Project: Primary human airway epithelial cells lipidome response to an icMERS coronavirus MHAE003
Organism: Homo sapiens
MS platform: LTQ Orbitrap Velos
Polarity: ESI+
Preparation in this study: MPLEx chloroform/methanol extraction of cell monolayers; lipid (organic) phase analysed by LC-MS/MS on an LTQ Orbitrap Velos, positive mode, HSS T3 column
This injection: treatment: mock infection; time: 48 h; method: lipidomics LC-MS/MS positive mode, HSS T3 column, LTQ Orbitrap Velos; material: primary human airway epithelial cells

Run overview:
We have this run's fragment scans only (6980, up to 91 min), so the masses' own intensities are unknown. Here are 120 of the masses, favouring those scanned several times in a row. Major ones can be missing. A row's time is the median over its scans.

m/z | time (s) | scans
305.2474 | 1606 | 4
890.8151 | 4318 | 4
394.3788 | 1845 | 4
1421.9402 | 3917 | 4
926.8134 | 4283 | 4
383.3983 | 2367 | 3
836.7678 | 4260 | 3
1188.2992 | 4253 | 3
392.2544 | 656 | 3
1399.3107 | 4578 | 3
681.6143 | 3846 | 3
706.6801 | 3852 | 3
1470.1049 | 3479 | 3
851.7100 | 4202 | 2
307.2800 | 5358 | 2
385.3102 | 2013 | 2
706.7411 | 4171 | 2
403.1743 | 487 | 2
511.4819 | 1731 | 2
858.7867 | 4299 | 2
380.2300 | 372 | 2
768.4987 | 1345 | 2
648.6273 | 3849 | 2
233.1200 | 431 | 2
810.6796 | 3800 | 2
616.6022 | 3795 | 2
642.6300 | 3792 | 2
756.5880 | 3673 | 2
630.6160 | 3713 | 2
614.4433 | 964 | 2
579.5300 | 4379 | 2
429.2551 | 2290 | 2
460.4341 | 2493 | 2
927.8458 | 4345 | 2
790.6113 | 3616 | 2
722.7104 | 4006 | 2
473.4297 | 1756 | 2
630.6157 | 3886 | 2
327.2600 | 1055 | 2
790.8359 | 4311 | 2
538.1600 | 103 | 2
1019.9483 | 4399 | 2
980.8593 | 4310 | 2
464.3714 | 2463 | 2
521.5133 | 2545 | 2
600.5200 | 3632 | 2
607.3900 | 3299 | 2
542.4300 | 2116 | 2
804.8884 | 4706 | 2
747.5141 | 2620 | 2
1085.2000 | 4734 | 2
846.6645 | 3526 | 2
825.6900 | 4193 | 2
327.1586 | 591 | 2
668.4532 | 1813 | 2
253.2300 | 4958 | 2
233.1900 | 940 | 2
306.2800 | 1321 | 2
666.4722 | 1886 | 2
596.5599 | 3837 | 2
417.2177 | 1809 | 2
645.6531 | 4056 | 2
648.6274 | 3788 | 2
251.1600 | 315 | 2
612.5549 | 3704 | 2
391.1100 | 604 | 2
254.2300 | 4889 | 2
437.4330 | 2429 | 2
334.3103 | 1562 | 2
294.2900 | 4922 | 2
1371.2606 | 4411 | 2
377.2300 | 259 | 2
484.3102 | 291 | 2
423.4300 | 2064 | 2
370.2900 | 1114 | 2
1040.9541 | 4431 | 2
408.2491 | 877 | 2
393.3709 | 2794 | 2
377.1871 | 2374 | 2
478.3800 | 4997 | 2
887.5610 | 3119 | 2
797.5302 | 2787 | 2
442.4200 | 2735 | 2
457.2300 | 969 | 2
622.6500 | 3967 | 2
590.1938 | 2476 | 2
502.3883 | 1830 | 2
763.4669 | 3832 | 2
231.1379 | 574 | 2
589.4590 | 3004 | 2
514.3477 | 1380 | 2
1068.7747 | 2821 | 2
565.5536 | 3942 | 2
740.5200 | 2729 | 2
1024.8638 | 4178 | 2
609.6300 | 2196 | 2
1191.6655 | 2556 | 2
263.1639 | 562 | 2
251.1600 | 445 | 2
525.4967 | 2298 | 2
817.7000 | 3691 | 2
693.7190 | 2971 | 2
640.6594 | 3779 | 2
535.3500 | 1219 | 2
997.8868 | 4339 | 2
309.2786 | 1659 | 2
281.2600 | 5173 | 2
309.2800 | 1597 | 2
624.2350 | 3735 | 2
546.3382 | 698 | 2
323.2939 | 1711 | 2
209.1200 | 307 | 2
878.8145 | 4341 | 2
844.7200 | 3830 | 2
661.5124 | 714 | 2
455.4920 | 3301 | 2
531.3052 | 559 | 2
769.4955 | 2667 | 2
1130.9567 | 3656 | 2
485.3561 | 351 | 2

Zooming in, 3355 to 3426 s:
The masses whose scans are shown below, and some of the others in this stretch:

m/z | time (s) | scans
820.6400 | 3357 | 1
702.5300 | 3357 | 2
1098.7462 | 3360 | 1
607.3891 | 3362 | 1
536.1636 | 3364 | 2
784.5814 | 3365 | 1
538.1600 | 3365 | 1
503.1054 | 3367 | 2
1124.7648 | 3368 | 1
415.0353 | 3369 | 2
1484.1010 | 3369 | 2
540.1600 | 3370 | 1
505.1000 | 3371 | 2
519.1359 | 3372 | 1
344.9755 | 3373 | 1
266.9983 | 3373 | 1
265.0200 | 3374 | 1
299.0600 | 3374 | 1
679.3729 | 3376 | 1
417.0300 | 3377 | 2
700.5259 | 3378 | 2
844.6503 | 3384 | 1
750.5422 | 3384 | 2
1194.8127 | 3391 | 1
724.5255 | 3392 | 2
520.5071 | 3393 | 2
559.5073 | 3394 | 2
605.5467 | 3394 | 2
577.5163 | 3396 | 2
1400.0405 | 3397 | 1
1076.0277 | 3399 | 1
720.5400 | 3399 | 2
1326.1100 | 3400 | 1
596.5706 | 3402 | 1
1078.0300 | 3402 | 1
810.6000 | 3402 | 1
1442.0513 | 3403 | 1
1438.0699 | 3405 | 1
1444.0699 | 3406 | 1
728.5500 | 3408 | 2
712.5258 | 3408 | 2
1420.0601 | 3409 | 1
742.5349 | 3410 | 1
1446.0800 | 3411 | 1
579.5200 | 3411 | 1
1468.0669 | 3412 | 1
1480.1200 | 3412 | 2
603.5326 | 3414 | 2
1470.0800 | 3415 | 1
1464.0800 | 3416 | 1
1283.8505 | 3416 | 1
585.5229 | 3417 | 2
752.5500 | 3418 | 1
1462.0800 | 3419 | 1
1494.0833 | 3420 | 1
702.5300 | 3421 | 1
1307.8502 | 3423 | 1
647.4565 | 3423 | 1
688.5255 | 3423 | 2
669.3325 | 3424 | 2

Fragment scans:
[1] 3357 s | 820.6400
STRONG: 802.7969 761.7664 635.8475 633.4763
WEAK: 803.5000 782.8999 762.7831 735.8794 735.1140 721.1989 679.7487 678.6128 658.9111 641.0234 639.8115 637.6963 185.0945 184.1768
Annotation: Ion formula probably C45H91NO9P+. A better scan would help confirm this. Much of the strong signal is not assigned to this ion.

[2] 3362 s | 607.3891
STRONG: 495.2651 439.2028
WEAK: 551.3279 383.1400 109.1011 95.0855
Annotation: C38H56O4P+; most likely C38H55O4P as [M+H]+. No structure assigned. Likely class: Organic phosphoric acids and derivatives.
Peak assignments: 551.3279: C34H48O4P+ (loss of C4H8); 495.2651: C30H40O4P+; 439.2028: C26H32O4P+
Possible structures for C38H55O4P [M+H]+ (probability): CC(C)(C)c1ccc(OP(=O)(Oc2ccc(C(C)(C)C)cc2C(C)(C)C)Oc2ccc(C(C)(C)C)cc2C(C)(C)C)cc1 (in silico), p=16%; (2-tert-butylphenyl) bis(2,4-ditert-butylphenyl) phosphate, CC(C)(C)c1ccc(OP(=O)(Oc2ccccc2C(C)(C)C)Oc2ccc(C(C)(C)C)cc2C(C)(C)C)c(C(C)(C)C)c1, p=4%; not listed, p=80%

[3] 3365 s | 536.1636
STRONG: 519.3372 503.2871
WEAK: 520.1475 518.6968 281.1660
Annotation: Reads as siloxane background ion. A better scan would help confirm this.

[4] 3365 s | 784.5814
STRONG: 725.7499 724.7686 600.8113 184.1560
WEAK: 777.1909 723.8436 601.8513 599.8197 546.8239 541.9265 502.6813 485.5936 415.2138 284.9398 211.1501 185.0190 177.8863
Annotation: Ion formula probably C44H83NO8P+. A better scan would help confirm this. Much of the strong signal is not assigned to this ion.

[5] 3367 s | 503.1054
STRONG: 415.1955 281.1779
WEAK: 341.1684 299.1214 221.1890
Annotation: Reads as siloxane background ion. A better scan would help confirm this.

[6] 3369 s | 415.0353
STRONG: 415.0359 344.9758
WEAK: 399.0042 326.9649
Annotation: Reads as inorganic or metal-containing ion.

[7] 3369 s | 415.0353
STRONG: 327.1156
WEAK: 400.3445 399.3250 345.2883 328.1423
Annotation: Reads as inorganic or metal-containing ion. A better scan would help confirm this.

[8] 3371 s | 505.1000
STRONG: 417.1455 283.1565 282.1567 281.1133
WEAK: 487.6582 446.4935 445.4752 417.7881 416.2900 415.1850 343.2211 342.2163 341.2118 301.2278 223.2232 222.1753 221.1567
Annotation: Reads as siloxane background ion. A better scan would help confirm this.

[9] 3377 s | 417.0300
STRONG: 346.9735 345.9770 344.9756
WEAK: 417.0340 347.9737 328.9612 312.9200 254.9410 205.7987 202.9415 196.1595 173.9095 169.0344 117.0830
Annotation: Reads as inorganic or metal-containing ion.

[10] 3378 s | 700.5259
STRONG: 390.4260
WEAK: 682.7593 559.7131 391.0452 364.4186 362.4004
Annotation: Ion formula probably C39H75NO7P+.

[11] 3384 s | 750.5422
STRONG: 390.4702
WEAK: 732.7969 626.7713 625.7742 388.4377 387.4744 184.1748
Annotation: Ion formula probably C43H77NO7P+. Much of the strong signal is not assigned to this ion.

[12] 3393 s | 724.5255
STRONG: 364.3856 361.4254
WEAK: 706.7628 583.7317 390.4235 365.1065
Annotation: Composition C41H75NO7P+; not identified further. A better scan would help confirm this. Much of the strong signal is not assigned to this ion.

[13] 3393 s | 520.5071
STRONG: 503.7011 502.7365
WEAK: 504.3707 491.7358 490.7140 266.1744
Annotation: Composition C34H66NO2+; not identified further. A better scan would help confirm this. Much of the strong signal is not assigned to this ion.

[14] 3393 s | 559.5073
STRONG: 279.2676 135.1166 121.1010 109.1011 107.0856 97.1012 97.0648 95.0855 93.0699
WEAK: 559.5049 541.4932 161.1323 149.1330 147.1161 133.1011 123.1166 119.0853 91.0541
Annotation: Ion formula probably C37H67O3+. Another ion of the same compound would help confirm this.
Peak assignments: 559.5049: C37H67O3+ precursor; 279.2676: C19H35O+; 161.1323: C12H17+; 149.1330: C11H17+; 147.1161: C11H15+; 135.1166: C10H15+; 133.1011: C10H13+; 123.1166: C9H15+; 121.1010: C9H13+; 119.0853: C9H11+; 109.1011: C8H13+; 107.0856: C8H11+; 97.1012: C7H13+; 97.0648: C6H9O+; 95.0855: C7H11+; 93.0699: C7H9+; 91.0541: C7H7+

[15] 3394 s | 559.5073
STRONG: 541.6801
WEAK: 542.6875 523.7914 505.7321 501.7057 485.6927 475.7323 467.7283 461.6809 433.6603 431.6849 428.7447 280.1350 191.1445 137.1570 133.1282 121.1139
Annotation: Composition C37H67O3+; not identified further. Another ion of the same compound would help confirm this. Much of the strong signal is not assigned to this ion.

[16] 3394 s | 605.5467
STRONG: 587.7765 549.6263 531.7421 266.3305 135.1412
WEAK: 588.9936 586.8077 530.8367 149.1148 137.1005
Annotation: Ion formula probably C39H73O4+. A better scan would help confirm this.

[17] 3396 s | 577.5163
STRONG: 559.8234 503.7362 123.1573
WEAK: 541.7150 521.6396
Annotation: Composition C37H69O4+; not identified further. A better scan would help confirm this.

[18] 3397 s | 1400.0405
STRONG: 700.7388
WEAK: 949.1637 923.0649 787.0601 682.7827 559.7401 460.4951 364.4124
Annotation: Ion formula probably C78H149N2O14P2+. Another ion of the same compound would help confirm this. Much of the strong signal is not assigned to this ion.

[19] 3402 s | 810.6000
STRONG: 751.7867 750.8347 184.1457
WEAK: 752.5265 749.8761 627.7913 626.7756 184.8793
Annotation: Ion formula probably C46H85NO8P+. Much of the strong signal is not assigned to this ion.

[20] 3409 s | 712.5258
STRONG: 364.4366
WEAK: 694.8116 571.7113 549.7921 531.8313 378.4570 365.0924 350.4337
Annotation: Composition C40H75NO7P+; not identified further. A better scan would help confirm this. Much of the strong signal is not assigned to this ion.

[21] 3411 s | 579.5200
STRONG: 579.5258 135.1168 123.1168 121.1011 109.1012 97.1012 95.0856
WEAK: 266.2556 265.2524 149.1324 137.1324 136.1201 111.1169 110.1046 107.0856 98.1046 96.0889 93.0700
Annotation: By mass alone: 149.1324 C11H17+, 137.1324 C10H17+, 135.1168 C10H15+, 123.1168 C9H15+, 121.1011 C9H13+, 111.1169 C8H15+, 109.1012 C8H13+, 107.0856 C8H11+, 97.1012 C7H13+, 95.0856 C7H11+, 93.0700 C7H9+.

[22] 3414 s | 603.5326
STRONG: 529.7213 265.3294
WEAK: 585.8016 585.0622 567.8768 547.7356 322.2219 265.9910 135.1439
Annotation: Composition C39H71O4+; not identified further. A better scan would help confirm this.

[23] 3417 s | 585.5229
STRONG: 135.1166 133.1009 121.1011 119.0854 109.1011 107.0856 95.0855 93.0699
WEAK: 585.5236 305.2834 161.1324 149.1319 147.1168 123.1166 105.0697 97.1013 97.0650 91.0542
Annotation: Ion formula probably C39H69O3+. Another ion of the same compound would help confirm this.
Peak assignments: 585.5236: C39H69O3+ precursor; 305.2834: C21H37O+; 161.1324: C12H17+; 149.1319: C11H17+; 147.1168: C11H15+; 135.1166: C10H15+; 133.1009: C10H13+; 123.1166: C9H15+; 121.1011: C9H13+; 119.0854: C9H11+; 109.1011: C8H13+; 107.0856: C8H11+; 105.0697: C8H9+; 97.1013: C7H13+; 97.0650: C6H9O+; 95.0855: C7H11+; 93.0699: C7H9+; 91.0542: C7H7+

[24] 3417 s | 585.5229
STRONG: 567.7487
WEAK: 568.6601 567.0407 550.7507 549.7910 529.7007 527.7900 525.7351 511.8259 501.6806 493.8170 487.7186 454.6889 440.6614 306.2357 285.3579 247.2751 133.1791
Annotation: Ion formula probably C39H69O3+. Another ion of the same compound would help confirm this. Much of the strong signal is not assigned to this ion.

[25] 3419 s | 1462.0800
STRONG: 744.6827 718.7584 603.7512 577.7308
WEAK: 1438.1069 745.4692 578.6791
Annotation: Ion formula probably C78H156N2NaO16P2+. Another ion of the same compound would help confirm this. Much of the strong signal is not assigned to this ion.

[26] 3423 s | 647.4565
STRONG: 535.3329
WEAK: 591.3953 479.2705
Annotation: Likely Irgafos 168, CC(C)(C)c1ccc(OP(Oc2ccc(C(C)(C)C)cc2C(C)(C)C)Oc2ccc(C(C)(C)C)cc2C(C)(C)C)c(C(C)(C)C)c1 (C42H63O3P, [M+H]+). Likely class: Benzene and substituted derivatives.
Peak assignments: 591.3953: C38H56O3P+ (loss of C4H8); 535.3329: C34H48O3P+; 479.2705: C30H40O3P+
Possible structures for C42H63O3P [M+H]+ (probability): Irgafos 168, CC(C)(C)c1ccc(OP(Oc2ccc(C(C)(C)C)cc2C(C)(C)C)Oc2ccc(C(C)(C)C)cc2C(C)(C)C)c(C(C)(C)C)c1, p=83%; not listed, p=17%

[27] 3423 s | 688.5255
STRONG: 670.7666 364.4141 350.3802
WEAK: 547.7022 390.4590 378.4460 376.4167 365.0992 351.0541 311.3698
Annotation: Composition C38H75NO7P+; not identified further. A better scan would help confirm this. Much of the strong signal is not assigned to this ion.

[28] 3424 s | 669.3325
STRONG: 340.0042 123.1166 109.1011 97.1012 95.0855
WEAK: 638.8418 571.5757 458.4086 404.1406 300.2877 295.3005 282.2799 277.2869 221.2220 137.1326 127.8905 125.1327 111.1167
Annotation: By mass alone: 137.1326 C10H17+, 125.1327 C9H17+, 123.1166 C9H15+, 111.1167 C8H15+, 109.1011 C8H13+, 97.1012 C7H13+, 95.0855 C7H11+.

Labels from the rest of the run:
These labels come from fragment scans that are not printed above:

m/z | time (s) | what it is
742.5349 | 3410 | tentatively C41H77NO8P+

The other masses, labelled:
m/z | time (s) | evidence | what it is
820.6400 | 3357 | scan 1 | tentatively C45H91NO9P+ (the spectrum may be mixed)
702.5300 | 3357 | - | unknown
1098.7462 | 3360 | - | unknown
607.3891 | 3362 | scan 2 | probably C38H55O4P [M+H]+
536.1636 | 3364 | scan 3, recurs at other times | probably a siloxane background ion (perhaps background, or a peak's tail)
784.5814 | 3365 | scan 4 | tentatively C44H83NO8P+ (the spectrum may be mixed)
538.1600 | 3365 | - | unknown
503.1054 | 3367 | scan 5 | probably a siloxane background ion
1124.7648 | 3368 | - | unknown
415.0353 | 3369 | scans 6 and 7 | probably an inorganic or metal-containing ion
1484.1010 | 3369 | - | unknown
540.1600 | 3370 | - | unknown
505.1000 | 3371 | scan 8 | probably a siloxane background ion
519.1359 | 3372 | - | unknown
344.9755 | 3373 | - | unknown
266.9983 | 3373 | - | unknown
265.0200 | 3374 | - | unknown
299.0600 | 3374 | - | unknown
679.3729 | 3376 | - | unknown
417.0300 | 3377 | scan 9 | probably an inorganic or metal-containing ion
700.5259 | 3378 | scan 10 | tentatively C39H75NO7P+
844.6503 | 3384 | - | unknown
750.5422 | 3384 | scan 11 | tentatively C43H77NO7P+ (the spectrum may be mixed)
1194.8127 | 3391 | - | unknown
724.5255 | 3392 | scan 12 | probably C41H75NO7P+ (the spectrum may be mixed)
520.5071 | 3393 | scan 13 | probably C34H66NO2+ (the spectrum may be mixed)
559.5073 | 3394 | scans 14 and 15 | tentatively C37H67O3+
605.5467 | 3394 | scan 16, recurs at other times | tentatively C39H73O4+ (perhaps background, or a peak's tail)
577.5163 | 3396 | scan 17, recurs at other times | probably C37H69O4+ (perhaps background, or a peak's tail)
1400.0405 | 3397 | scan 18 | tentatively C78H149N2O14P2+ (the spectrum may be mixed)
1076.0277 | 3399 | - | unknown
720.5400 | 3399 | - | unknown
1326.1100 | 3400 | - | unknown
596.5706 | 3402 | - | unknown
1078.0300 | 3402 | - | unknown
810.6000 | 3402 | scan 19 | tentatively C46H85NO8P+ (the spectrum may be mixed)
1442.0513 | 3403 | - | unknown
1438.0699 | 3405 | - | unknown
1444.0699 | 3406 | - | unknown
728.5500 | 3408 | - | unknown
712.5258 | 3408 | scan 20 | probably C40H75NO7P+ (the spectrum may be mixed)
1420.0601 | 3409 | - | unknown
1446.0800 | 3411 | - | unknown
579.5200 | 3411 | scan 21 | unknown
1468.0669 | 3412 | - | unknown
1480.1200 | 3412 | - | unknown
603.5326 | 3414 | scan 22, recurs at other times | probably C39H71O4+ (perhaps background, or a peak's tail)
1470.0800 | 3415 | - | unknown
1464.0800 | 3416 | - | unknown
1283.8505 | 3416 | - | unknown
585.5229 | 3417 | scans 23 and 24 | tentatively C39H69O3+
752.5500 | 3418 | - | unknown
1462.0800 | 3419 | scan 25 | tentatively C78H156N2NaO16P2+ (the spectrum may be mixed)
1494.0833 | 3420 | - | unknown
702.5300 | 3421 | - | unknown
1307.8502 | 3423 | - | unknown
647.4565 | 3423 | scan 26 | likely Irgafos 168, C42H63O3P [M+H]+, usually a lab contaminant
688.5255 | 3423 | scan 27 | probably C38H75NO7P+ (the spectrum may be mixed)
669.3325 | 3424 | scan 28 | unknown